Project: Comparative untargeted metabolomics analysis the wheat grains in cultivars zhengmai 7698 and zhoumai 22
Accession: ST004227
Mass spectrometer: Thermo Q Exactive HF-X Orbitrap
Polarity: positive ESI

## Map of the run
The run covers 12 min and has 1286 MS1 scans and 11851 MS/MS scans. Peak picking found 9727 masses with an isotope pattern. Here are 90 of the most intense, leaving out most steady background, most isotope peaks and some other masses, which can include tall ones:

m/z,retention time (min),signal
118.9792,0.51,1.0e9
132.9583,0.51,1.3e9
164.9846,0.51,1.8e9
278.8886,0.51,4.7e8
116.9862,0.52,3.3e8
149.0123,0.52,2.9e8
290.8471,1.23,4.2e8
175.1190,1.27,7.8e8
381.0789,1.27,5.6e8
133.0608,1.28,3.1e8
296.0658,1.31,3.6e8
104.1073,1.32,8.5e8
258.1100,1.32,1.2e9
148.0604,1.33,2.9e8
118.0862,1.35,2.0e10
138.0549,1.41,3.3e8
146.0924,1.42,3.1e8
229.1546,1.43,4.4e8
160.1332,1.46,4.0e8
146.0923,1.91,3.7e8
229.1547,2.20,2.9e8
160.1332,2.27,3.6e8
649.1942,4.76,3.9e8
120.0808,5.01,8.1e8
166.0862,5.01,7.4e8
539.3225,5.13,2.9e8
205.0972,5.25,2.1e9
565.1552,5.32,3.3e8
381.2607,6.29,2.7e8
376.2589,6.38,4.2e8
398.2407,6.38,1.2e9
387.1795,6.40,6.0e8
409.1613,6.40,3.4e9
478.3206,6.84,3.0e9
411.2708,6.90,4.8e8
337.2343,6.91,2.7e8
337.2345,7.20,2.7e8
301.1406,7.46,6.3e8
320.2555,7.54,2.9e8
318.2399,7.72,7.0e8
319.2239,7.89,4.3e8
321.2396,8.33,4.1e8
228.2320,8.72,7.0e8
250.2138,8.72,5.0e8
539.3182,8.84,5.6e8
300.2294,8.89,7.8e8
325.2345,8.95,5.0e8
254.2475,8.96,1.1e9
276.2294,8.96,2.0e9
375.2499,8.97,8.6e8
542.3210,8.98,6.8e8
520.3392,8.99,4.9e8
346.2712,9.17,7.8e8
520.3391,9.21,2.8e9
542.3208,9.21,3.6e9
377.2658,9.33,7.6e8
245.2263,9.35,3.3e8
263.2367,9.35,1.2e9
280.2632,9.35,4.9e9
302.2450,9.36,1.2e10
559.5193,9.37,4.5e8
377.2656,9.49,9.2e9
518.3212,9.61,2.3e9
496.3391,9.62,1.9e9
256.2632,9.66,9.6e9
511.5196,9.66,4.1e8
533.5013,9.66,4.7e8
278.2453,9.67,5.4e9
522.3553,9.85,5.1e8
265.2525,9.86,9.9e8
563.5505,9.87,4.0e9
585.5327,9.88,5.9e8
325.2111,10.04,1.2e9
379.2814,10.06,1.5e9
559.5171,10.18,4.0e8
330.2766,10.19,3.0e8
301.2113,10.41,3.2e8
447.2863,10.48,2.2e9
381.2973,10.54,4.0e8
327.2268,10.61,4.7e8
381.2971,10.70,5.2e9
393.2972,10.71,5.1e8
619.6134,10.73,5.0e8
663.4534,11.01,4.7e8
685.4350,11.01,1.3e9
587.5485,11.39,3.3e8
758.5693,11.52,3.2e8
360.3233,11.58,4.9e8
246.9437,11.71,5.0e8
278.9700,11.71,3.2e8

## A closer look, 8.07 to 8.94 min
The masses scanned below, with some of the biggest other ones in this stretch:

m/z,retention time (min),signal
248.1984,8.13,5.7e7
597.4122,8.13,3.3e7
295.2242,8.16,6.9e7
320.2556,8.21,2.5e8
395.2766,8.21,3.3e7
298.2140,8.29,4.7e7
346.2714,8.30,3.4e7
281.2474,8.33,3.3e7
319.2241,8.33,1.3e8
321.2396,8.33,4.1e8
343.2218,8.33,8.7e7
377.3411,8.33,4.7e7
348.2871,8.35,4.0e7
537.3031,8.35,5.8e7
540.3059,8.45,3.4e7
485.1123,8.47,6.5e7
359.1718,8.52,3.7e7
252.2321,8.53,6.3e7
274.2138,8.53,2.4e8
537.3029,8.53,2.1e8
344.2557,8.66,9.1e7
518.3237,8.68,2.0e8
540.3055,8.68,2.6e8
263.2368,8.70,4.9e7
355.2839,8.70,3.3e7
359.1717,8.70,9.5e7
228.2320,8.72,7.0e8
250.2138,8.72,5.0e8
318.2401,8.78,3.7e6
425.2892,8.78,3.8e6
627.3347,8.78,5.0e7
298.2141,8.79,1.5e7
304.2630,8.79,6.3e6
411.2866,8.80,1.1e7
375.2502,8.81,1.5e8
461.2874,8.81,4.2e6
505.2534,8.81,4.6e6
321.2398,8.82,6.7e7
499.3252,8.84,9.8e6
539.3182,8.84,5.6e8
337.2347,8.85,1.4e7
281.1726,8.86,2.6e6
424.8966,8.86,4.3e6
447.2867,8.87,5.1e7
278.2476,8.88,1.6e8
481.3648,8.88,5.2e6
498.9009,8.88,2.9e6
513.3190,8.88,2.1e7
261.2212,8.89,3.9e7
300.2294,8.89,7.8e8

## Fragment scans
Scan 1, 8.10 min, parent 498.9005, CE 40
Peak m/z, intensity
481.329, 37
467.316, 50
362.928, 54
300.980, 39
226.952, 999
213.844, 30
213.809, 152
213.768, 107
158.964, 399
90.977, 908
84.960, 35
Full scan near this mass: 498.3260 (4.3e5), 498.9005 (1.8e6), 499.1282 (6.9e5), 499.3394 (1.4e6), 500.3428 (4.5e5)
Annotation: Likely salt cluster ion. Estimated probability 0.96. The spectrum may be mixed.

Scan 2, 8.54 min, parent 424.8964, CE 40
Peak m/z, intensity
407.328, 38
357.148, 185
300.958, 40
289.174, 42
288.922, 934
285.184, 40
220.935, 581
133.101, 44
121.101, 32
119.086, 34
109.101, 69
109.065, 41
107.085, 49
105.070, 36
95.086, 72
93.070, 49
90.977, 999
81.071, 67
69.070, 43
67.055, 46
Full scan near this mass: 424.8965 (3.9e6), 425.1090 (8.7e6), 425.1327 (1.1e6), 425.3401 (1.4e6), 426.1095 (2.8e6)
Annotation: Low-mass fragments fit 109.101 C8H13+, 95.086 C7H11+, 81.071 C6H9+. The spectrum may be mixed.

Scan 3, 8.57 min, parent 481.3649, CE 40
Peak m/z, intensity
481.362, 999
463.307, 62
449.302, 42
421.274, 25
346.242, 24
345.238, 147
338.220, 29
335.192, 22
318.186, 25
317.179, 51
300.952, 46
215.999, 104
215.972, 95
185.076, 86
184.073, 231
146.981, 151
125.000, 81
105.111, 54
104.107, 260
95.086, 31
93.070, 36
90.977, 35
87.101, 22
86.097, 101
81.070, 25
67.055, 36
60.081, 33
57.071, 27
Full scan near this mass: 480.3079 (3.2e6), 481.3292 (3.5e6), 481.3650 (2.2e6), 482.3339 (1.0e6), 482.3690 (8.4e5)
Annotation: Low-mass fragments fit 104.107 C5H14NO+, 95.086 C7H11+, 93.070 C7H9+, 86.097 C5H12N+, 81.070 C6H9+, 67.055 C5H7+, 60.081 C3H10N+, 57.071 C4H9+. Commonly read as 104.107 (choline), though other structures fit. The spectrum may be mixed.

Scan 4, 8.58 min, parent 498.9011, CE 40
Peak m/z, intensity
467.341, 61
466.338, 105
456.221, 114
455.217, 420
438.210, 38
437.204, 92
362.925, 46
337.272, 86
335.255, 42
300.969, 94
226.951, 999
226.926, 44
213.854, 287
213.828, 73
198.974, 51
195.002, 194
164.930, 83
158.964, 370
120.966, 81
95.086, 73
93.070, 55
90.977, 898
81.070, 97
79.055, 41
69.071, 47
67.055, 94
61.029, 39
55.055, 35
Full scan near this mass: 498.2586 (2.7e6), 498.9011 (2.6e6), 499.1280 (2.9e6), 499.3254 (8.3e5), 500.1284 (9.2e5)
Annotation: Likely salt cluster ion. This scan alone may not settle the call. Estimated probability 0.94. The spectrum may be mixed.

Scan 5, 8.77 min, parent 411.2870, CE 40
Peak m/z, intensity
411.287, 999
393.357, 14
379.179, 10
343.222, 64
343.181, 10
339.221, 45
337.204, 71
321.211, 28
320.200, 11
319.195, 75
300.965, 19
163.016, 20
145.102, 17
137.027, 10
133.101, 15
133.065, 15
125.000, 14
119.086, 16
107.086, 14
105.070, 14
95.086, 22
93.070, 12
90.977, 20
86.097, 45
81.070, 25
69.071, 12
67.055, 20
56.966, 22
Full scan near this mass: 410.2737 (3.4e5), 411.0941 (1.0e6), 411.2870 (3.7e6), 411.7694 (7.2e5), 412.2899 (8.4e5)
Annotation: Low-mass fragments fit 145.102 C11H13+, 133.101 C10H13+, 119.086 C9H11+, 107.086 C8H11+, 105.070 C8H9+, 95.086 C7H11+, 93.070 C7H9+, 86.097 C5H12N+, 81.070 C6H9+, 69.071 C5H9+, 67.055 C5H7+. Commonly read as 86.097 (leucine or isoleucine immonium), though other structures fit.

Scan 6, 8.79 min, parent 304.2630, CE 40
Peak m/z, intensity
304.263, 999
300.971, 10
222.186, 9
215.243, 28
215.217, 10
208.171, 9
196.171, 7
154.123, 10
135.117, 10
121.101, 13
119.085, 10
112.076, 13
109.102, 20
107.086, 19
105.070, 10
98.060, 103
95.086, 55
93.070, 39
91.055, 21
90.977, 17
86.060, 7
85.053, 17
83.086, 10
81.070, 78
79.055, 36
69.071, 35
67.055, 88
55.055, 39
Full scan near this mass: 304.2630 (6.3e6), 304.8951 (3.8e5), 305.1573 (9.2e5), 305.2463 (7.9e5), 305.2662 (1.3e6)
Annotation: Tentative composition C20H34NO+. Estimated probability 0.59.
Ranked candidates for C20H33NO [M+H]+: CCC=CCC=CCC=CCCCCCCCC1=NCCO1 (in silico) 0.12; something else 0.88
Assigned peaks: 304.263 = C20H34NO+ precursor; 222.186 = C14H24NO+ (C6H10 lost); 208.171 = C13H22NO+ (C7H12 lost); 196.171 = C12H22NO+; 154.123 = C9H16NO+; 135.117 = C10H15+; 121.101 = C9H13+; 119.085 = C9H11+; 112.076 = C6H10NO+; 109.102 = C8H13+; 107.086 = C8H11+; 105.070 = C8H9+; 98.060 = C5H8NO+; 95.086 = C7H11+; 93.070 = C7H9+; 91.055 = C7H7+; 86.060 = C4H8NO+; 83.086 = C6H11+; 81.070 = C6H9+; 79.055 = C6H7+; 69.071 = C5H9+; 67.055 = C5H7+; 55.055 = C4H7+

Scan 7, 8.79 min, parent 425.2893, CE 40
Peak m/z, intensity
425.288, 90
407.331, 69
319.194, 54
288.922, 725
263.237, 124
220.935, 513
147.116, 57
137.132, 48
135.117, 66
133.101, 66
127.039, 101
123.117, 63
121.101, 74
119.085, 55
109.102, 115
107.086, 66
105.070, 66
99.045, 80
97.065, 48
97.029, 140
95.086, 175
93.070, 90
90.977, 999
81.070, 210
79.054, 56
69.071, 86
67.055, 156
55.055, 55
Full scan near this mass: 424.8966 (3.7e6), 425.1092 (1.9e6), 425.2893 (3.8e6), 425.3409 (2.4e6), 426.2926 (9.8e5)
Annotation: Tentative composition C24H41O6+. The call may need more than this one scan. The spectrum may be mixed.

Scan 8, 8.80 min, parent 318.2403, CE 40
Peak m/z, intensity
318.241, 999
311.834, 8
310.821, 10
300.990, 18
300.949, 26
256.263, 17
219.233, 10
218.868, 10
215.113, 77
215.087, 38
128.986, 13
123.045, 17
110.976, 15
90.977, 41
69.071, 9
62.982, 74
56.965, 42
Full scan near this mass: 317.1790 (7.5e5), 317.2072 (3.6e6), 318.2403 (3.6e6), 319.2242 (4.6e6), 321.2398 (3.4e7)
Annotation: Low-mass fragments fit 69.071 C5H9+.

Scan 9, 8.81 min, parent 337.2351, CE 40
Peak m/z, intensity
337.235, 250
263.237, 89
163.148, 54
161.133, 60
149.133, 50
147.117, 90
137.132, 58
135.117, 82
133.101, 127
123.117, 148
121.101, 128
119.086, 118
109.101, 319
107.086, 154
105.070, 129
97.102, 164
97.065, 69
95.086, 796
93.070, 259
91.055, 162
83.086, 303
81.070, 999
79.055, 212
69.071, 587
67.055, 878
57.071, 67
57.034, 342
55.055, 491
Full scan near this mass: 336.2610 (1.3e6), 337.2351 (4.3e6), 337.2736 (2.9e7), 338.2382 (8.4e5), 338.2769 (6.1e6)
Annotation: Tentative composition C18H34NaO4+. The call may need more than this one scan. Estimated probability 0.61. The spectrum may be mixed.
Assigned peaks: 337.235 = C18H34NaO4+ precursor; 263.237 = C18H31O+; 163.148 = C12H19+; 161.133 = C12H17+; 149.133 = C11H17+; 147.117 = C11H15+; 137.132 = C10H17+; 135.117 = C10H15+; 133.101 = C10H13+; 123.117 = C9H15+; 121.101 = C9H13+; 119.086 = C9H11+; 109.101 = C8H13+; 107.086 = C8H11+; 105.070 = C8H9+; 97.102 = C7H13+; 97.065 = C6H9O+; 95.086 = C7H11+; 93.070 = C7H9+; 91.055 = C7H7+; 83.086 = C6H11+; 81.070 = C6H9+; 79.055 = C6H7+; 69.071 = C5H9+; 67.055 = C5H7+; 57.071 = C4H9+; 57.034 = C3H5O+; 55.055 = C4H7+

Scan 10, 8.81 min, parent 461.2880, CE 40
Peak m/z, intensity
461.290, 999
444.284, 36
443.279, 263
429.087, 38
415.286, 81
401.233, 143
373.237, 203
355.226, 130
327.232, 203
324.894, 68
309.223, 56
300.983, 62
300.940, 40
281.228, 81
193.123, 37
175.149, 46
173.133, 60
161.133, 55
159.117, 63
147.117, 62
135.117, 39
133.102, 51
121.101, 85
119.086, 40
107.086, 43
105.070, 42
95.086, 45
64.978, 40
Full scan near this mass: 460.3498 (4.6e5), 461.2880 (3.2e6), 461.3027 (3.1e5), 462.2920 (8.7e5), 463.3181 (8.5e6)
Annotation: Neutral losses: H2O to 443.279. Ranked ion formulas (unconfirmed): C27H41O6+, score 0.73. If right, neutral C27H40O6, [M+H]+. If C27H41O6+: assigned ions: 443.279 C27H39O5+, 415.286 C26H39O4+, 401.233 C24H33O5+, 373.237 C23H33O4+, 327.232 C22H31O2+, 309.223 C22H29O+, 281.228 C21H29+, 193.123 C12H17O2+, 175.149 C13H19+, 173.133 C13H17+, 161.133 C12H17+, 159.117 C12H15+, 147.117 C11H15+, 135.117 C10H15+, 133.102 C10H13+, 121.101 C9H13+, 119.086 C9H11+, 107.086 C8H11+, 105.070 C8H9+, 95.086 C7H11+.

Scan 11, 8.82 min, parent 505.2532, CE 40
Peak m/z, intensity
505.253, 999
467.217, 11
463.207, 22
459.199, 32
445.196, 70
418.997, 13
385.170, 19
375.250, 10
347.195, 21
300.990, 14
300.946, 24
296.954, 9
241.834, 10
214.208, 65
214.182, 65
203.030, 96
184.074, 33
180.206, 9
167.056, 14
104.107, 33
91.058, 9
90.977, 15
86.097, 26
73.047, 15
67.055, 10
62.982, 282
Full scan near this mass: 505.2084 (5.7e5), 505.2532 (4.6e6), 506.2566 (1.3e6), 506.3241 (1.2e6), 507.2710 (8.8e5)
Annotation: Low-mass fragments fit 104.107 C5H14NO+, 86.097 C5H12N+.

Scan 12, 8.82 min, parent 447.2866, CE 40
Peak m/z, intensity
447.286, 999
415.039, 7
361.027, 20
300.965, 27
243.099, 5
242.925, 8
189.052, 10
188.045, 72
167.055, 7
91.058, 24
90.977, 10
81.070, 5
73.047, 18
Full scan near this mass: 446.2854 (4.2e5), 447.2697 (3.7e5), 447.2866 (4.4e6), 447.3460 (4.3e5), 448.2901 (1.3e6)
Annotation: Tentative composition C28H40NaO3+.

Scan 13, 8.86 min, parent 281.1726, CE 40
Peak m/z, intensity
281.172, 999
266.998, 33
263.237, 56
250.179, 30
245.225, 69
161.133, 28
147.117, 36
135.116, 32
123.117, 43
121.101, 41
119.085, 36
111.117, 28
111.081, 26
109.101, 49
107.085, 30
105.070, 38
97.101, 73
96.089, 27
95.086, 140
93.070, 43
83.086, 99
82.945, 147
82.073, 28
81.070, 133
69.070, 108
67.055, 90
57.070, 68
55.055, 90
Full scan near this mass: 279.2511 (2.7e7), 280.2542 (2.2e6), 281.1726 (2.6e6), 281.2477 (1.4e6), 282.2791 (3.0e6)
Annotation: C14H26NaO4+; most likely C14H26O4 as [M+Na]+. No structure assigned. Estimated probability 0.73.
Assigned peaks: 281.172 = C14H26NaO4+ precursor; 161.133 = C12H17+; 147.117 = C11H15+; 135.116 = C10H15+; 123.117 = C9H15+; 121.101 = C9H13+; 119.085 = C9H11+; 111.117 = C8H15+; 111.081 = C7H11O+; 109.101 = C8H13+; 107.085 = C8H11+; 105.070 = C8H9+; 97.101 = C7H13+; 95.086 = C7H11+; 93.070 = C7H9+; 83.086 = C6H11+; 81.070 = C6H9+; 69.070 = C5H9+; 67.055 = C5H7+; 57.070 = C4H9+; 55.055 = C4H7+

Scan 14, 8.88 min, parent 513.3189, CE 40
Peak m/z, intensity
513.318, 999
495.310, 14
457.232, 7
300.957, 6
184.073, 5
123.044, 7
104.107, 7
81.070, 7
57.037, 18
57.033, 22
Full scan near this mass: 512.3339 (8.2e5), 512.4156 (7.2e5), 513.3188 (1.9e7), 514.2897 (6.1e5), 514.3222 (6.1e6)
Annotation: Tentative composition C29H46NaO6+. Estimated probability 0.63.
Assigned peaks: 513.318 = C29H46NaO6+ precursor; 495.310 = C29H44NaO5+ (H2O lost); 123.044 = C7H7O2+; 81.070 = C6H9+; 57.033 = C3H5O+

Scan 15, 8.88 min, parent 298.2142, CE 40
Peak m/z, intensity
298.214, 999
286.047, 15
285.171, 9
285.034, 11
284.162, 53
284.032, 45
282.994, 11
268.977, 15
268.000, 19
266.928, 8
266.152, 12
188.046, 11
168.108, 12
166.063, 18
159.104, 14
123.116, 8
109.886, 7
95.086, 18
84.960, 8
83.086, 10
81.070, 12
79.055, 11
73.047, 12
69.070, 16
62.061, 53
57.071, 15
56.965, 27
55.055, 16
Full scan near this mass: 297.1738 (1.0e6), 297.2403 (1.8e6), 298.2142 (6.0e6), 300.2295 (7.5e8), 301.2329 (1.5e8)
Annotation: Ion formula C18H29NNaO+; adduct and structure open. This ion alone may not settle the call.

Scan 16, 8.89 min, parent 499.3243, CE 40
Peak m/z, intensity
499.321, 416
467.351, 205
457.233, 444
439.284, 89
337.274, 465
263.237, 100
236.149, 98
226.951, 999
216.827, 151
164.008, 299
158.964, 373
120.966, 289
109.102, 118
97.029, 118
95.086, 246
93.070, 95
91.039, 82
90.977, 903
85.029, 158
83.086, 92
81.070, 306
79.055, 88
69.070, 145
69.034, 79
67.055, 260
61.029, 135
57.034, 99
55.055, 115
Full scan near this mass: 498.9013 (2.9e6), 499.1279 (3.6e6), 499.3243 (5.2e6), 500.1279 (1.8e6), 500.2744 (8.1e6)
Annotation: Neutral losses: C6H10O5 to 337.274. Low-mass fragments fit 109.102 C8H13+, 97.029 C5H5O2+, 95.086 C7H11+, 93.070 C7H9+, 91.039 C3H7O3+, 85.029 C4H5O2+, 83.086 C6H11+, 81.070 C6H9+, 79.055 C6H7+, 69.070 C5H9+, 69.034 C4H5O+, 67.055 C5H7+, 61.029 C2H5O2+, 57.034 C3H5O+, 55.055 C4H7+. The spectrum may be mixed.

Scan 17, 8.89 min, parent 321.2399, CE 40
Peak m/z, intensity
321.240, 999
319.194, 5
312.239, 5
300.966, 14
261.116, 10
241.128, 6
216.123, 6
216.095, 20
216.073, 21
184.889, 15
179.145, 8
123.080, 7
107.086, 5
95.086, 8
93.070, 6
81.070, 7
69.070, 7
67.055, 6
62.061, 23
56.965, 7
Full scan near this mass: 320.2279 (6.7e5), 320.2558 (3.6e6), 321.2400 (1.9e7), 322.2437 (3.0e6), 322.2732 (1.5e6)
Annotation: Tentative composition C18H34NaO3+. The call may need more than this one scan.

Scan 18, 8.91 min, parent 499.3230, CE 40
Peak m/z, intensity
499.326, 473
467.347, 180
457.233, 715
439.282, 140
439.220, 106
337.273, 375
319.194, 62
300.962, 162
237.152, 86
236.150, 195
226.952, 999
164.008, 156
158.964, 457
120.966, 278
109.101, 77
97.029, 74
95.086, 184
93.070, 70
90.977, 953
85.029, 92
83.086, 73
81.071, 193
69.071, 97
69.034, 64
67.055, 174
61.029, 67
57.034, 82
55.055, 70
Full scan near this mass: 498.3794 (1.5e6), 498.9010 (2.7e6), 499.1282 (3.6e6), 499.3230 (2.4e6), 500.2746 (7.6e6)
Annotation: Low-mass fragments fit 109.101 C8H13+, 97.029 C5H5O2+, 95.086 C7H11+, 93.070 C7H9+, 85.029 C4H5O2+, 83.086 C6H11+, 81.071 C6H9+, 69.071 C5H9+, 69.034 C4H5O+, 67.055 C5H7+, 61.029 C2H5O2+, 57.034 C3H5O+, 55.055 C4H7+. The spectrum may be mixed.

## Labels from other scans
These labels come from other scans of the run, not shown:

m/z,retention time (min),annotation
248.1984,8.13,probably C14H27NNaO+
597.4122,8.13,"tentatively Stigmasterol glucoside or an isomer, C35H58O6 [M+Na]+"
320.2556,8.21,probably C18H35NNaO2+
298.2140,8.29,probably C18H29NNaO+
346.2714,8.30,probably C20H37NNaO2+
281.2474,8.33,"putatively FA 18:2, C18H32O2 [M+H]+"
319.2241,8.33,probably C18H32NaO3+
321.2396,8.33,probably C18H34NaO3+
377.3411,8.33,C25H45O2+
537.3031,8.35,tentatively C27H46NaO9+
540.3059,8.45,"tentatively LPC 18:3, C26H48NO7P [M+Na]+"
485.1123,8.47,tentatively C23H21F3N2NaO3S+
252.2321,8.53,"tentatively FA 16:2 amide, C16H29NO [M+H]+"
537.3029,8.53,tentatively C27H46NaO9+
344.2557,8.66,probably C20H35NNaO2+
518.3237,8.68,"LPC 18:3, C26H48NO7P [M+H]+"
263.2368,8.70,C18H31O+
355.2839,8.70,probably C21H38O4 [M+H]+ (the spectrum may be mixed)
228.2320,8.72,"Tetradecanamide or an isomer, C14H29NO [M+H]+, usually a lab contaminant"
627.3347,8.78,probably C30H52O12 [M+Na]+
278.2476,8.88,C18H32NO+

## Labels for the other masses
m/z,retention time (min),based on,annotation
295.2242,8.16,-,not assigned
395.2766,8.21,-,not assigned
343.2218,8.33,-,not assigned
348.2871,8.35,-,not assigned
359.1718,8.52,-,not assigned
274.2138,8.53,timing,probably [M+Na]+ of the molecule that gives 252.2321 (tentatively FA 16:2 amide)
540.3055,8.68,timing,probably [M+Na]+ of the molecule that gives 518.3237 (LPC 18:3)
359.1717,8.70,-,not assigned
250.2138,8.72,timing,"probably [M+Na]+ of the molecule that gives 228.2320 (Tetradecanamide or an isomer), usually a lab contaminant"
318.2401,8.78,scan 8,not assigned
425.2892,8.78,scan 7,tentatively C24H41O6+ (the spectrum may be mixed)
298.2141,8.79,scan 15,probably C18H29NNaO+
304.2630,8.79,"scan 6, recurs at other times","tentatively C20H34NO+ (perhaps background, or a peak's tail)"
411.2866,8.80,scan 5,not assigned
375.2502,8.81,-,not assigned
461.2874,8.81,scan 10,not assigned
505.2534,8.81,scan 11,not assigned
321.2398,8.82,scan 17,tentatively C18H34NaO3+
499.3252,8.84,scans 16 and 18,not assigned
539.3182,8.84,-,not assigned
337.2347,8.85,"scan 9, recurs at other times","tentatively C18H34NaO4+ (the spectrum may be mixed) (perhaps background, or a peak's tail)"
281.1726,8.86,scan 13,probably C14H26O4 [M+Na]+
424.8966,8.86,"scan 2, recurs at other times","not assigned (perhaps background, or a peak's tail)"
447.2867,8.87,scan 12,tentatively C28H40NaO3+
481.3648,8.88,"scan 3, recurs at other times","not assigned (perhaps background, or a peak's tail)"
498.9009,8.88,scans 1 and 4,probably a salt cluster ion
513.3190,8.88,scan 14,tentatively C29H46NaO6+
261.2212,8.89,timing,probably [M+H-NH3]+ of the molecule that gives 278.2476 (C18H31NO)
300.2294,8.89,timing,probably [M+Na]+ of the molecule that gives 278.2476 (C18H31NO)

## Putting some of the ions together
- At 8.53 min, 2 masses probably come from one molecule, tentatively FA 16:2 amide (C16H29NO): 252.2321 [M+H]+ and 274.2138 [M+Na]+.
- At 8.68 min, 2 masses probably come from one molecule, LPC 18:3 (C26H48NO7P): 518.3237 [M+H]+ and 540.3055 [M+Na]+.
- At 8.72 min, 2 masses probably come from one molecule, Tetradecanamide or an isomer (C14H29NO), usually a lab contaminant: 228.2320 [M+H]+ and 250.2138 [M+Na]+.
- At 8.88 min, 3 masses probably come from one molecule, C18H31NO: 278.2476 [M+H]+, 300.2294 [M+Na]+ and 261.2212 [M+H-NH3]+.